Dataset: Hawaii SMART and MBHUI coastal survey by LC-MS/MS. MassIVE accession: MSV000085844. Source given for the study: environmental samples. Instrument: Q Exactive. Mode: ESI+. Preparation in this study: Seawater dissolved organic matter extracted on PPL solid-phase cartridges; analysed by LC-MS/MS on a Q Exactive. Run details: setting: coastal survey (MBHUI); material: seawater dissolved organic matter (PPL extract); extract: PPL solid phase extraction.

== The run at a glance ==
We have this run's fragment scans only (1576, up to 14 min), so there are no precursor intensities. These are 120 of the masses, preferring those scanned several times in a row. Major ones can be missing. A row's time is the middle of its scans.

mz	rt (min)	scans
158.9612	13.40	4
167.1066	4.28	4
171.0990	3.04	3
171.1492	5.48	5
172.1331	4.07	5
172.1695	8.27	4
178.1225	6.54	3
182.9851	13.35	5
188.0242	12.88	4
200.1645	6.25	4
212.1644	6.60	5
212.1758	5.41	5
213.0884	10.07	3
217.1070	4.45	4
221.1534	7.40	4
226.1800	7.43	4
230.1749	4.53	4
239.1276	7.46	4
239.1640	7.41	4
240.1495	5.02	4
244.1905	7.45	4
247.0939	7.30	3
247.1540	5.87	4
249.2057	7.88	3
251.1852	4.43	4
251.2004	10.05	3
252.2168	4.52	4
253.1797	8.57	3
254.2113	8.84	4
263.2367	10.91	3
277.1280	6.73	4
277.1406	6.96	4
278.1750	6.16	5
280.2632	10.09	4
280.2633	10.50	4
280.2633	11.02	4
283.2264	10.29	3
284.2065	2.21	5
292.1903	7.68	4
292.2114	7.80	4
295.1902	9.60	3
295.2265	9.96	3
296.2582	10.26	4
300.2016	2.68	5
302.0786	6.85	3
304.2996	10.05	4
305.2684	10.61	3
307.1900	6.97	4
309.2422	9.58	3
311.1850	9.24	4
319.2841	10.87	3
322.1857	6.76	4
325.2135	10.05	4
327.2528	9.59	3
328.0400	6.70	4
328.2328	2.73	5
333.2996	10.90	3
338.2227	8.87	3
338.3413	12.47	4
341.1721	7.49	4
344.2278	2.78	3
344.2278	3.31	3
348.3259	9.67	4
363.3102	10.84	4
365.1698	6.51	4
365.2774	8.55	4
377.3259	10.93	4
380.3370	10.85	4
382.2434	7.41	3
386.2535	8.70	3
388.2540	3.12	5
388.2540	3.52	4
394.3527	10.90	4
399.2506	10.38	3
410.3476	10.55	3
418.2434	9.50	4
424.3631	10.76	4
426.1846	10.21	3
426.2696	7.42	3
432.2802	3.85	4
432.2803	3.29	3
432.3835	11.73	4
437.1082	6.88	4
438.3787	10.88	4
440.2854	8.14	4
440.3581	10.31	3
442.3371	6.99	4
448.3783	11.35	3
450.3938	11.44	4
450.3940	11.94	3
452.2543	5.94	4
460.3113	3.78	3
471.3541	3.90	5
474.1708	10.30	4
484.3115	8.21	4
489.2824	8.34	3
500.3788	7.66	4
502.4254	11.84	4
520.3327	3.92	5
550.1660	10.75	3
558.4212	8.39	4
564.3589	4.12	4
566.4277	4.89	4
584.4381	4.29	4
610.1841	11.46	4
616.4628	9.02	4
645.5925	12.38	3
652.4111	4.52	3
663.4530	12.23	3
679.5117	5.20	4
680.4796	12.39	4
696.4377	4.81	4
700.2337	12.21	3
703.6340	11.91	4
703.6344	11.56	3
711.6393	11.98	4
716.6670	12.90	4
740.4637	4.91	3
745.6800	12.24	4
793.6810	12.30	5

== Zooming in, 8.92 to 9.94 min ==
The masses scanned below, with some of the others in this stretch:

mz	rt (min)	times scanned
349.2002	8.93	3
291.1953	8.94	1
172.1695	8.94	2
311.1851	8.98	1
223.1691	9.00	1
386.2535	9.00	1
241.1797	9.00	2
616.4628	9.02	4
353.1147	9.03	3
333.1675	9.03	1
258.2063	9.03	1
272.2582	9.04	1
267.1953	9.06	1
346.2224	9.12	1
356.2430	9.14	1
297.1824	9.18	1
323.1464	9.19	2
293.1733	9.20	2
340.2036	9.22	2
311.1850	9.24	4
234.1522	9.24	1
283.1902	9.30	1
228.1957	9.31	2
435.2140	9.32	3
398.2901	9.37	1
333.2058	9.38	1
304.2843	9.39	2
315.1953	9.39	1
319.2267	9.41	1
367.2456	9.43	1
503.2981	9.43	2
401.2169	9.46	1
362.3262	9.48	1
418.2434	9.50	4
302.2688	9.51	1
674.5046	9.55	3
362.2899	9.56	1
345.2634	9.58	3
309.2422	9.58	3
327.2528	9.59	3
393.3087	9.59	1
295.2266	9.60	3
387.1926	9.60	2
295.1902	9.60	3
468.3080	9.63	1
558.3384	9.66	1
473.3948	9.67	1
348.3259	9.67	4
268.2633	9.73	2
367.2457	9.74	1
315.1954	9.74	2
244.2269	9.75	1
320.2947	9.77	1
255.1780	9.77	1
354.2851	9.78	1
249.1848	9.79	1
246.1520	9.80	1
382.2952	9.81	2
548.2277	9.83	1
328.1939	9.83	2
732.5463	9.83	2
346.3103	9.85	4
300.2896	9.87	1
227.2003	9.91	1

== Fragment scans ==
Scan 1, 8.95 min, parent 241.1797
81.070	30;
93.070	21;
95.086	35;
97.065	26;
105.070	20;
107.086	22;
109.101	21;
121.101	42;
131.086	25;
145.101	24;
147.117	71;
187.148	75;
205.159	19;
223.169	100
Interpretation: A weak lead: FA 14:2;O, C14H24O3, [M+H]+.
Peak formulas, by exact mass: 81.070 C6H9+; 93.070 C7H9+; 95.086 C7H11+; 97.065 C6H9O+; 105.070 C8H9+; 107.086 C8H11+; 109.101 C8H13+; 131.086 C10H11+; 145.101 C11H13+; 147.117 C11H15+; 187.148 C14H19+ (3 H2O lost); 205.159 C14H21O+ (2 H2O lost); 223.169 C14H23O2+ (H2O lost)

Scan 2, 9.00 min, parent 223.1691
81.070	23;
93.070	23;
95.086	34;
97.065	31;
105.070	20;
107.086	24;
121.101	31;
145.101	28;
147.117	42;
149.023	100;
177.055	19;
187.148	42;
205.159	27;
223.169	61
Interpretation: Appears at about the same time as scan 1, and together they fit one molecule, C14H24O3, as [M+H]+ there and [M+H-H2O]+ here. The ion is then C14H23O2+.
Peak formulas, by exact mass: 81.070 C6H9+; 93.070 C7H9+; 95.086 C7H11+; 97.065 C6H9O+; 105.070 C8H9+; 107.086 C8H11+; 145.101 C11H13+; 147.117 C11H15+ (C3H8O2 lost); 187.148 C14H19+ (2 H2O lost); 205.159 C14H21O+ (H2O lost); 223.169 precursor

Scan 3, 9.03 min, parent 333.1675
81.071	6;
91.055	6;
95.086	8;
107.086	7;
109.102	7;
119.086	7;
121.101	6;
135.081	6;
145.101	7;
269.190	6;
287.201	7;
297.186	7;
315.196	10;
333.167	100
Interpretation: Best ion formula, uncertain: C17H26NaO5+.
Peak formulas, by exact mass: 81.071 C6H9+; 91.055 C7H7+; 95.086 C7H11+; 107.086 C8H11+; 109.102 C8H13+; 119.086 C9H11+; 135.081 C9H11O+; 145.101 C11H13+; 333.167 precursor

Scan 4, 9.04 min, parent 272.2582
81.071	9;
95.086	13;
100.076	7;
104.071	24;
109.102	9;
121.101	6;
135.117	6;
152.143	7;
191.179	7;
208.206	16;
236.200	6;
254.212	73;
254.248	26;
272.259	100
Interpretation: The ion is C16H34NO2+.
Peak formulas, by exact mass: 81.071 C6H9+; 95.086 C7H11+; 100.076 C5H10NO+; 104.071 C4H10NO2+; 109.102 C8H13+; 135.117 C10H15+; 191.179 C14H23+; 208.206 C14H26N+; 254.248 C16H32NO+ (H2O lost); 272.259 precursor

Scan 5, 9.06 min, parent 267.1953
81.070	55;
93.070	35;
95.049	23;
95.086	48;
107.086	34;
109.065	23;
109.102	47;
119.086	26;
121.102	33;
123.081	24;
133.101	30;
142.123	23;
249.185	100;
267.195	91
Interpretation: The ion is C16H27O3+.
Peak formulas, by exact mass: 81.070 C6H9+; 93.070 C7H9+; 95.049 C6H7O+; 95.086 C7H11+; 107.086 C8H11+; 109.065 C7H9O+; 109.102 C8H13+; 119.086 C9H11+; 123.081 C8H11O+; 133.101 C10H13+; 267.195 precursor

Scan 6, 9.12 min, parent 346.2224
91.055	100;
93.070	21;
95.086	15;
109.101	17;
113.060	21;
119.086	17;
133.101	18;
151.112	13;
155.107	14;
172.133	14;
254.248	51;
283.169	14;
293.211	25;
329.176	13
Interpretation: Best ion formula, uncertain: C17H32NO6+. The call may need more than this one scan.
Peak formulas, by exact mass: 91.055 C7H7+; 93.070 C7H9+; 95.086 C7H11+; 109.101 C8H13+; 113.060 C6H9O2+; 119.086 C9H11+; 133.101 C10H13+; 151.112 C10H15O+; 155.107 C9H15O2+; 172.133 C9H18NO2+

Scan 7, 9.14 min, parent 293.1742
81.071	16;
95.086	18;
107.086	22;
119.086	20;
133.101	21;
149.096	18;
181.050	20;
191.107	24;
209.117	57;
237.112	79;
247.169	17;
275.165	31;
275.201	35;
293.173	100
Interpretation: Precursor loses H2O to 275.165, CH2O2 to 247.169, C4H8 to 237.112. Low-mass fragments fit 149.096 C10H13O+, 133.101 C10H13+, 119.086 C9H11+, 107.086 C8H11+, 95.086 C7H11+, 81.071 C6H9+.

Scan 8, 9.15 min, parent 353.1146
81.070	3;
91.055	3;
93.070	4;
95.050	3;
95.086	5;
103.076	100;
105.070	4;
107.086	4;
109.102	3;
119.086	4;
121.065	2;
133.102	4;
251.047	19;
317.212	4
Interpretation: Best ion formula, uncertain: C17H22O6P+. Class: Organic phosphoric acids and derivatives. A better scan would help confirm this.
Ranked candidates for C17H21O6P [M+H]+: 12% COCCOCCOP(=O)(Oc1ccccc1)Oc1ccccc1 (in silico); 88% something else
Peak formulas, by exact mass: 93.070 C7H9+; 95.086 C7H11+; 103.076 C5H11O2+; 107.086 C8H11+; 133.102 C10H13+; 251.047 C12H12O4P+

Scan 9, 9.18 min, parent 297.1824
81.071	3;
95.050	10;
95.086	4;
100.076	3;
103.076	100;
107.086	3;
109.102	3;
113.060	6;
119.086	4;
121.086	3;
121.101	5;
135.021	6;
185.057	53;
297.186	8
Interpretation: Formula candidates: C13H30O5P+ 0.22. Low-mass fragments fit 113.060 C6H9O2+, 103.076 C5H11O2+, 95.050 C6H7O+.

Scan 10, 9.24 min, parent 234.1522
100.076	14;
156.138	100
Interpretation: Best ion formula, uncertain: C11H24NO2S+.
Peak formulas, by exact mass: 100.076 C5H10NO+; 156.138 C9H18NO+ (C2H6OS lost)

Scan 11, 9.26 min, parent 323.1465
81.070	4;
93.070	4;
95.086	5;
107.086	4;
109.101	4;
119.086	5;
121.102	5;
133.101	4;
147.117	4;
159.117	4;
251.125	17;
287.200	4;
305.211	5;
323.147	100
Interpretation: C15H24NaO6+; most likely C15H24O6 as [M+Na]+. No structure assigned.
Peak formulas, by exact mass: 81.070 C6H9+; 93.070 C7H9+; 95.086 C7H11+; 107.086 C8H11+; 109.101 C8H13+; 119.086 C9H11+; 133.101 C10H13+; 147.117 C11H15+; 159.117 C12H15+; 251.125 C12H20NaO4+ (C3H4O2 lost); 323.147 precursor

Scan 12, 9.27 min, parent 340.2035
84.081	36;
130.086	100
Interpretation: Best ion formula, uncertain: C19H31ClNO2+.
Ranked candidates for C19H30ClNO2 [M+H]+: 43% Makalika ester, C=C(CC=CC=CCl)CC(OC(=O)C1CCCN1C)C(C)(C)C; 57% something else
Peak formulas, by exact mass: 84.081 C5H10N+; 130.086 C6H12NO2+

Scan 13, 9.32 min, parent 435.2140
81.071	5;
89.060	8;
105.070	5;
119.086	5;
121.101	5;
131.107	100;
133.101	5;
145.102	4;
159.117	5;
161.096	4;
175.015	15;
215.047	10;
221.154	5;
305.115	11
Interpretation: Formula candidates: C25H32NaO5+ 0.18. Low-mass fragments fit 133.101 C10H13+, 131.107 C7H15O2+, 119.086 C9H11+, 105.070 C8H9+, 89.060 C4H9O2+.

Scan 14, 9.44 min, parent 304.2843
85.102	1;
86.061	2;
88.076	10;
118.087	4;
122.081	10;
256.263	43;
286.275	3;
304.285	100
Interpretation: [M+H]+ of C17H37NO3; a weak lead is N,N-bis(2-hydroxyethyl)tridecan-1-amine oxide, CCCCCCCCCCCCC[N+]([O-])(CCO)CCO or something close to it.
Peak formulas, by exact mass: 88.076 C4H10NO+; 118.087 C5H12NO2+; 122.081 C4H12NO3+; 256.263 C16H34NO+ (CH4O2 lost); 286.275 C17H36NO2+ (H2O lost); 304.285 precursor

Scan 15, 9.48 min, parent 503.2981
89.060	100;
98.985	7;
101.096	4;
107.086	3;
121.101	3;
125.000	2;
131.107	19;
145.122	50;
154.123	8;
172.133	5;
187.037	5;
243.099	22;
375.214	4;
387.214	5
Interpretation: C22H48O10P+; most likely C22H47O10P as [M+H]+. No structure assigned. A better scan would help confirm this.
Ranked candidates for C22H47O10P [M+H]+: 16% CCCCOCCOCCOP(=O)(OCCOCCOCCC)OCCOCCOCCC (in silico); 84% something else
Peak formulas, by exact mass: 89.060 C4H9O2+; 98.985 H4O4P+; 101.096 C6H13O+; 131.107 C7H15O2+; 145.122 C8H17O2+; 187.037 C4H12O6P+; 243.099 C8H20O6P+; 387.214 C16H36O8P+

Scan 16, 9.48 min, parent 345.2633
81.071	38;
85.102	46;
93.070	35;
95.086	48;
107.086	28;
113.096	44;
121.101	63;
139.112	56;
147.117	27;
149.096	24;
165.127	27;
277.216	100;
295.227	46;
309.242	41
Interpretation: A weak lead: FA 18:1;O3 methyl ester, C19H36O5, [M+H]+.
Peak formulas, by exact mass: 81.071 C6H9+; 85.102 C6H13+; 93.070 C7H9+; 95.086 C7H11+; 107.086 C8H11+; 113.096 C7H13O+; 139.112 C9H15O+; 147.117 C11H15+; 149.096 C10H13O+; 165.127 C11H17O+; 277.216 C18H29O2+; 295.227 C18H31O3+

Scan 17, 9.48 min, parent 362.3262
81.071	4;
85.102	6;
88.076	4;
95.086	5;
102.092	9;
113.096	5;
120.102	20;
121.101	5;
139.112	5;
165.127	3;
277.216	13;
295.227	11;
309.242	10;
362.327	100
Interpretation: C20H44NO4+; most likely C20H44NO4 as [M]+. No structure assigned.
Peak formulas, by exact mass: 81.071 C6H9+; 85.102 C6H13+; 88.076 C4H10NO+; 95.086 C7H11+; 102.092 C5H12NO+; 113.096 C7H13O+; 120.102 C5H14NO2+; 139.112 C9H15O+; 165.127 C11H17O+; 362.327 precursor

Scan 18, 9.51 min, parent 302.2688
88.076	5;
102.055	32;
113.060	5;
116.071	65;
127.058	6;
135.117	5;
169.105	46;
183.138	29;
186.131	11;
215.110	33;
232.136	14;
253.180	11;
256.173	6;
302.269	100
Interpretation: The ion is C17H36NO3+. A better scan would help confirm this.

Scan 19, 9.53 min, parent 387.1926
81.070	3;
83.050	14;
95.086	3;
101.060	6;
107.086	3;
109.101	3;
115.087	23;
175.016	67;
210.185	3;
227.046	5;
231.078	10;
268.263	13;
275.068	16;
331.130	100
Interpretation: Best ion formula, uncertain: C21H27N2O5+. A better scan would help confirm this.
Peak formulas, by exact mass: 83.050 C5H7O+; 101.060 C5H9O2+; 115.087 C5H11N2O+; 227.046 C12H7N2O3+; 231.078 C12H11N2O3+; 275.068 C13H11N2O5+; 331.130 C17H19N2O5+ (C4H8 lost)

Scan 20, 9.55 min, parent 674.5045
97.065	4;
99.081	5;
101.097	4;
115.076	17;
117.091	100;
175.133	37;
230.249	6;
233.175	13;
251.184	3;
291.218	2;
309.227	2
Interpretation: [M+NH4]+ of C33H68O12, probably PPG (11), CC(O)COC(C)COC(C)COC(C)COC(C)COC(C)COC(C)COC(C)COC(C)COC(C)COC(C)CO. Class: Organooxygen compounds.
Ranked candidates for C33H68O12 [M+NH4]+: 70% PPG (11), CC(O)COC(C)COC(C)COC(C)COC(C)COC(C)COC(C)COC(C)COC(C)COC(C)COC(C)CO; 30% something else
Peak formulas, by exact mass: 99.081 C6H11O+; 115.076 C6H11O2+; 117.091 C6H13O2+; 175.133 C9H19O3+; 230.249 C14H32NO+; 233.175 C12H25O4+

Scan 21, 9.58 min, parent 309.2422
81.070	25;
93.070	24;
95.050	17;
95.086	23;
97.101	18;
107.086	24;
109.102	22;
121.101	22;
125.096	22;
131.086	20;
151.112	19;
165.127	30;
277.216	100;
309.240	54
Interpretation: Comes out with scan 16, and together they fit one molecule, C19H36O5, as [M+H]+ there and [M+H-2H2O]+ here. From this scan alone: Precursor loses CH4O to 277.216. Low-mass fragments fit 165.127 C11H17O+, 151.112 C10H15O+, 125.096 C8H13O+, 109.102 C8H13+, 107.086 C8H11+, 97.101 C7H13+, 95.086 C7H11+, 95.050 C6H7O+, 93.070 C7H9+, 81.070 C6H9+.

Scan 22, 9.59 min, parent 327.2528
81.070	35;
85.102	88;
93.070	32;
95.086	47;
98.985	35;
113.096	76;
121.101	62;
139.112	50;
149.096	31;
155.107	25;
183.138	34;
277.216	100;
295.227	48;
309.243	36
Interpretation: Comes out with scan 16, and together they fit one molecule, C19H36O5, as [M+H]+ there and [M+H-H2O]+ here. That would make the ion C19H35O4+.
Peak formulas, by exact mass: 81.070 C6H9+; 85.102 C6H13+; 93.070 C7H9+; 95.086 C7H11+; 113.096 C7H13O+; 139.112 C9H15O+; 149.096 C10H13O+; 155.107 C9H15O2+; 183.138 C11H19O2+; 295.227 C18H31O3+ (CH4O lost); 309.243 C19H33O3+ (H2O lost)

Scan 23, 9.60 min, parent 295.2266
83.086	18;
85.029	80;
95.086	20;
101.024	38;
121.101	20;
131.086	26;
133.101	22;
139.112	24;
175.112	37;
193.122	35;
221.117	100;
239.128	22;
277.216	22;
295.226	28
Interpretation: The ion is C18H31O3+. A better scan would help confirm this.
Peak formulas, by exact mass: 83.086 C6H11+; 85.029 C4H5O2+; 95.086 C7H11+; 101.024 C4H5O3+; 131.086 C10H11+; 133.101 C10H13+; 139.112 C9H15O+; 193.122 C12H17O2+; 277.216 C18H29O2+ (H2O lost); 295.226 precursor

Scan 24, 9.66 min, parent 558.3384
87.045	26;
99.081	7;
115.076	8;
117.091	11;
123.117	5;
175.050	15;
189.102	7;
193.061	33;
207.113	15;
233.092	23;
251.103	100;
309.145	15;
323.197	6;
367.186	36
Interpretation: Best ion formula, uncertain: C27H48N3O9+.
Peak formulas, by exact mass: 87.045 C4H7O2+; 99.081 C6H11O+; 115.076 C6H11O2+; 117.091 C6H13O2+; 123.117 C9H15+; 175.050 C9H7N2O2+; 189.102 C11H13N2O+; 193.061 C9H9N2O3+; 207.113 C11H15N2O2+; 233.092 C12H13N2O3+; 251.103 C12H15N2O4+; 309.145 C15H21N2O5+; 323.197 C17H27N2O4+

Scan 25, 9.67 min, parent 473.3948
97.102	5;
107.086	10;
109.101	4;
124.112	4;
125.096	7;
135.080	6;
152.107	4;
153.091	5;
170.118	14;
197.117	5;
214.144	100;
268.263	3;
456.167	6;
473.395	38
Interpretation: Low-mass fragments fit 170.118 C9H16NO2+, 135.080 C9H11O+, 125.096 C8H13O+, 107.086 C8H11+, 97.102 C7H13+.

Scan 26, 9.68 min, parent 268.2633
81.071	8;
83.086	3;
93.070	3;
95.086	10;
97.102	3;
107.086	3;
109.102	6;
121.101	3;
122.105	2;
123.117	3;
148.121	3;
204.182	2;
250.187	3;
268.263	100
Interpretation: Best ion formula, uncertain: C17H34NO+.
Peak formulas, by exact mass: 81.071 C6H9+; 83.086 C6H11+; 93.070 C7H9+; 95.086 C7H11+; 97.102 C7H13+; 107.086 C8H11+; 109.102 C8H13+; 123.117 C9H15+; 268.263 precursor

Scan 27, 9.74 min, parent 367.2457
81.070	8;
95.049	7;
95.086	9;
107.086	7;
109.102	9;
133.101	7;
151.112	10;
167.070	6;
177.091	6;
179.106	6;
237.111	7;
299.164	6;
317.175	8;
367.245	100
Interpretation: C19H36NaO5+; most likely C19H36O5 as [M+Na]+. No structure assigned. This ion alone may not settle the call.
Peak formulas, by exact mass: 81.070 C6H9+; 95.049 C6H7O+; 95.086 C7H11+; 107.086 C8H11+; 109.102 C8H13+; 133.101 C10H13+; 151.112 C10H15O+; 167.070 C9H11O3+; 177.091 C11H13O2+; 179.106 C11H15O2+; 237.111 C11H18NaO4+; 367.245 precursor

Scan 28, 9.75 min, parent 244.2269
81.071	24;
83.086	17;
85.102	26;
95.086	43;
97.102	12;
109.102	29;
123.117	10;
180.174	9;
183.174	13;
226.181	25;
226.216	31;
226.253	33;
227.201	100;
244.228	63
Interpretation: Likely N-lauroylethanolamine, CCCCCCCCCCCC(=O)NCCO or a close isomer (C14H29NO2, [M+H]+). Class: Organonitrogen compounds.
Peak formulas, by exact mass: 81.071 C6H9+; 83.086 C6H11+; 85.102 C6H13+; 95.086 C7H11+; 97.102 C7H13+; 109.102 C8H13+; 123.117 C9H15+; 180.174 C12H22N+; 183.174 C12H23O+ (C2H7NO lost); 226.216 C14H28NO+ (H2O lost); 227.201 C14H27O2+ (NH3 lost); 244.228 precursor

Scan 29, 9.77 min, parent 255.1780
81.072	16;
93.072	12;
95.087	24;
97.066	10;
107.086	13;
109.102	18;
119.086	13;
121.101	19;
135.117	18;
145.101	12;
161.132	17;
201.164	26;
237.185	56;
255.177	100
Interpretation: Low-mass fragments fit 135.117 C10H15+, 109.102 C8H13+, 107.086 C8H11+.

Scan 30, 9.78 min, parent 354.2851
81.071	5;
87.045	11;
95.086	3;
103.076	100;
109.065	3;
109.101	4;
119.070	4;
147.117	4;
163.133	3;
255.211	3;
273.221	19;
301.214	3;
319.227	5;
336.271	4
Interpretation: Low-mass fragments fit 103.076 C5H11O2+, 87.045 C4H7O2+, 81.071 C6H9+.

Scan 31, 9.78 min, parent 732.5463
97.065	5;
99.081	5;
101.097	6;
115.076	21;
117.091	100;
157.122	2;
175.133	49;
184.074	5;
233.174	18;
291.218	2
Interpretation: [M+NH4]+ of C36H74O13, probably PPG (12), CC(O)COC(C)COC(C)COC(C)COC(C)COC(C)COC(C)COC(C)COC(C)COC(C)COC(C)COC(C)CO. Class: Organooxygen compounds.
Ranked candidates for C36H74O13 [M+NH4]+: 89% PPG (12), CC(O)COC(C)COC(C)COC(C)COC(C)COC(C)COC(C)COC(C)COC(C)COC(C)COC(C)COC(C)CO; 11% something else
Peak formulas, by exact mass: 97.065 C6H9O+; 99.081 C6H11O+; 101.097 C6H13O+; 115.076 C6H11O2+; 117.091 C6H13O2+; 175.133 C9H19O3+

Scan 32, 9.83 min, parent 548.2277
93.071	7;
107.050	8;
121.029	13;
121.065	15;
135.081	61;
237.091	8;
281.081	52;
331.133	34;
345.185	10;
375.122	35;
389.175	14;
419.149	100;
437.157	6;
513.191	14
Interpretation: C31H34NO8+; most likely C31H30O8 as [M+NH4]+. No structure assigned.
Peak formulas, by exact mass: 93.071 C7H9+; 107.050 C7H7O+; 121.029 C7H5O2+; 121.065 C8H9O+; 135.081 C9H11O+; 281.081 C17H13O4+; 331.133 C22H19O3+; 389.175 C25H25O4+; 513.191 C31H29O7+ (H2O + NH3 lost)

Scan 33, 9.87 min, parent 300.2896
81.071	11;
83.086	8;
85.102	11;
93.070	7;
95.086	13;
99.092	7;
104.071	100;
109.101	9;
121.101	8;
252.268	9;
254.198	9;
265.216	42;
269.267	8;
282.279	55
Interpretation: Low-mass fragments fit 104.071 C4H10NO2+, 99.092 C5H11N2+, 95.086 C7H11+, 93.070 C7H9+, 85.102 C6H13+, 83.086 C6H11+, 81.071 C6H9+.

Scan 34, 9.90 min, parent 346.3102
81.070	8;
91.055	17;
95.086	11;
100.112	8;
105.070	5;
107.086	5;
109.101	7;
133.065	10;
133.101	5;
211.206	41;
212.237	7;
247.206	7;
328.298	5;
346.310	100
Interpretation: C23H40NO+; most likely C23H39NO as [M+H]+. No structure assigned.
Peak formulas, by exact mass: 81.070 C6H9+; 91.055 C7H7+; 95.086 C7H11+; 100.112 C6H14N+; 105.070 C8H9+; 107.086 C8H11+; 109.101 C8H13+; 133.065 C9H9O+; 133.101 C10H13+; 211.206 C14H27O+; 247.206 C17H27O+ (C6H13N lost); 346.310 precursor

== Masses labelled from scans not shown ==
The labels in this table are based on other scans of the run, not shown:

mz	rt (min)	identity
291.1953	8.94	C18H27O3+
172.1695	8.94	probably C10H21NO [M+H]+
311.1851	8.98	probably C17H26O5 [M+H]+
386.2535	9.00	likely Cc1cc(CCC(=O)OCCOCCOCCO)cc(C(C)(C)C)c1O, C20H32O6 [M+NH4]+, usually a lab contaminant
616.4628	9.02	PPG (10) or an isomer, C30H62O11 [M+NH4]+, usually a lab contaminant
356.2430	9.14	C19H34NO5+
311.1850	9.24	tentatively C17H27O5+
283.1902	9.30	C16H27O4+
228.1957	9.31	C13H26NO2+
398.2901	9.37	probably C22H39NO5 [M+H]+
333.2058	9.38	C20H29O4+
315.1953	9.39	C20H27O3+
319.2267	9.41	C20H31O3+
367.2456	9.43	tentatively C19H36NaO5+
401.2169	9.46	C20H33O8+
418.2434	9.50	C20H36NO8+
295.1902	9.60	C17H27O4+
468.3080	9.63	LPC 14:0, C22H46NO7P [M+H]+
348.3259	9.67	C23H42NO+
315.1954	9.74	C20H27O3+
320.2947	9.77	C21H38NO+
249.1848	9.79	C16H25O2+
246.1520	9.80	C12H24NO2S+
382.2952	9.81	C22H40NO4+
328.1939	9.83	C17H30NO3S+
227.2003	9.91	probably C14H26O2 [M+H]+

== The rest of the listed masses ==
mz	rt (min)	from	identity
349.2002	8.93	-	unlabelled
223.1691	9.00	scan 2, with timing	probably [M+H-H2O]+ of the molecule that gives 241.1797 (tentatively FA 14:2;O)
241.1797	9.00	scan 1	tentatively FA 14:2;O, C14H24O3 [M+H]+
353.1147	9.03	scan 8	tentatively C17H22O6P+
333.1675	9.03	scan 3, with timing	probably [M+Na]+ of the molecule that gives 311.1851 (C17H26O5)
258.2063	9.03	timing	probably [M+NH4]+ of the molecule that gives 241.1797 (tentatively FA 14:2;O)
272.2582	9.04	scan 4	C16H34NO2+
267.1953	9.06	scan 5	C16H27O3+
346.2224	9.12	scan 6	tentatively C17H32NO6+
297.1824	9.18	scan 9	unlabelled
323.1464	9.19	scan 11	probably C15H24O6 [M+Na]+
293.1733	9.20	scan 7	unlabelled
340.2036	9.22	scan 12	tentatively C19H31ClNO2+
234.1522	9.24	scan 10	tentatively C11H24NO2S+
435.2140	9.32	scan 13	unlabelled
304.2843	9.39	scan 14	tentatively N,N-bis(2-hydroxyethyl)tridecan-1-amine oxide or an isomer, C17H37NO3 [M+H]+, usually a lab contaminant
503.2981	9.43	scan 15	probably C22H47O10P [M+H]+
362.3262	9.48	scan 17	probably C20H44NO4 [M]+
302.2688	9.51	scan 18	probably C17H36NO3+
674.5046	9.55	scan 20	likely PPG (11), C33H68O12 [M+NH4]+, usually a lab contaminant
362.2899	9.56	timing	probably [M+NH4]+ of the molecule that gives 345.2634 (tentatively FA 18:1;O3 methyl ester)
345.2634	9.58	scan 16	tentatively FA 18:1;O3 methyl ester, C19H36O5 [M+H]+
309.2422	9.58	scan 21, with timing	probably [M+H-2H2O]+ of the molecule that gives 345.2634 (tentatively FA 18:1;O3 methyl ester)
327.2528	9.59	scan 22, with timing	probably [M+H-H2O]+ of the molecule that gives 345.2634 (tentatively FA 18:1;O3 methyl ester)
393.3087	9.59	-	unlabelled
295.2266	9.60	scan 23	probably C18H31O3+
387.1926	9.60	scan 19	tentatively C21H27N2O5+
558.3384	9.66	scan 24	tentatively C27H48N3O9+
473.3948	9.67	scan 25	unlabelled
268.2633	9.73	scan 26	tentatively C17H34NO+
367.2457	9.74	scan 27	probably C19H36O5 [M+Na]+
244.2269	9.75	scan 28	likely N-lauroylethanolamine or an isomer, C14H29NO2 [M+H]+
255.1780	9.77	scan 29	unlabelled
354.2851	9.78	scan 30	unlabelled
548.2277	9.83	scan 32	probably C31H30O8 [M+NH4]+
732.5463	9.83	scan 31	likely PPG (12), C36H74O13 [M+NH4]+, usually a lab contaminant
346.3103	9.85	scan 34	probably C23H39NO [M+H]+
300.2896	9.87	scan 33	unlabelled

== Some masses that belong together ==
- At 8.98 min, 2 masses probably come from one molecule, C17H26O5: 311.1851 [M+H]+ and 333.1675 [M+Na]+.
- At 9.00 min, 3 masses probably come from one molecule, tentatively FA 14:2;O (C14H24O3): 241.1797 [M+H]+, 258.2063 [M+NH4]+ and 223.1691 [M+H-H2O]+.
- At 9.58 min, 4 masses probably come from one molecule, tentatively FA 18:1;O3 methyl ester (C19H36O5): 345.2634 [M+H]+, 362.2899 [M+NH4]+, 327.2528 [M+H-H2O]+ and 309.2422 [M+H-2H2O]+.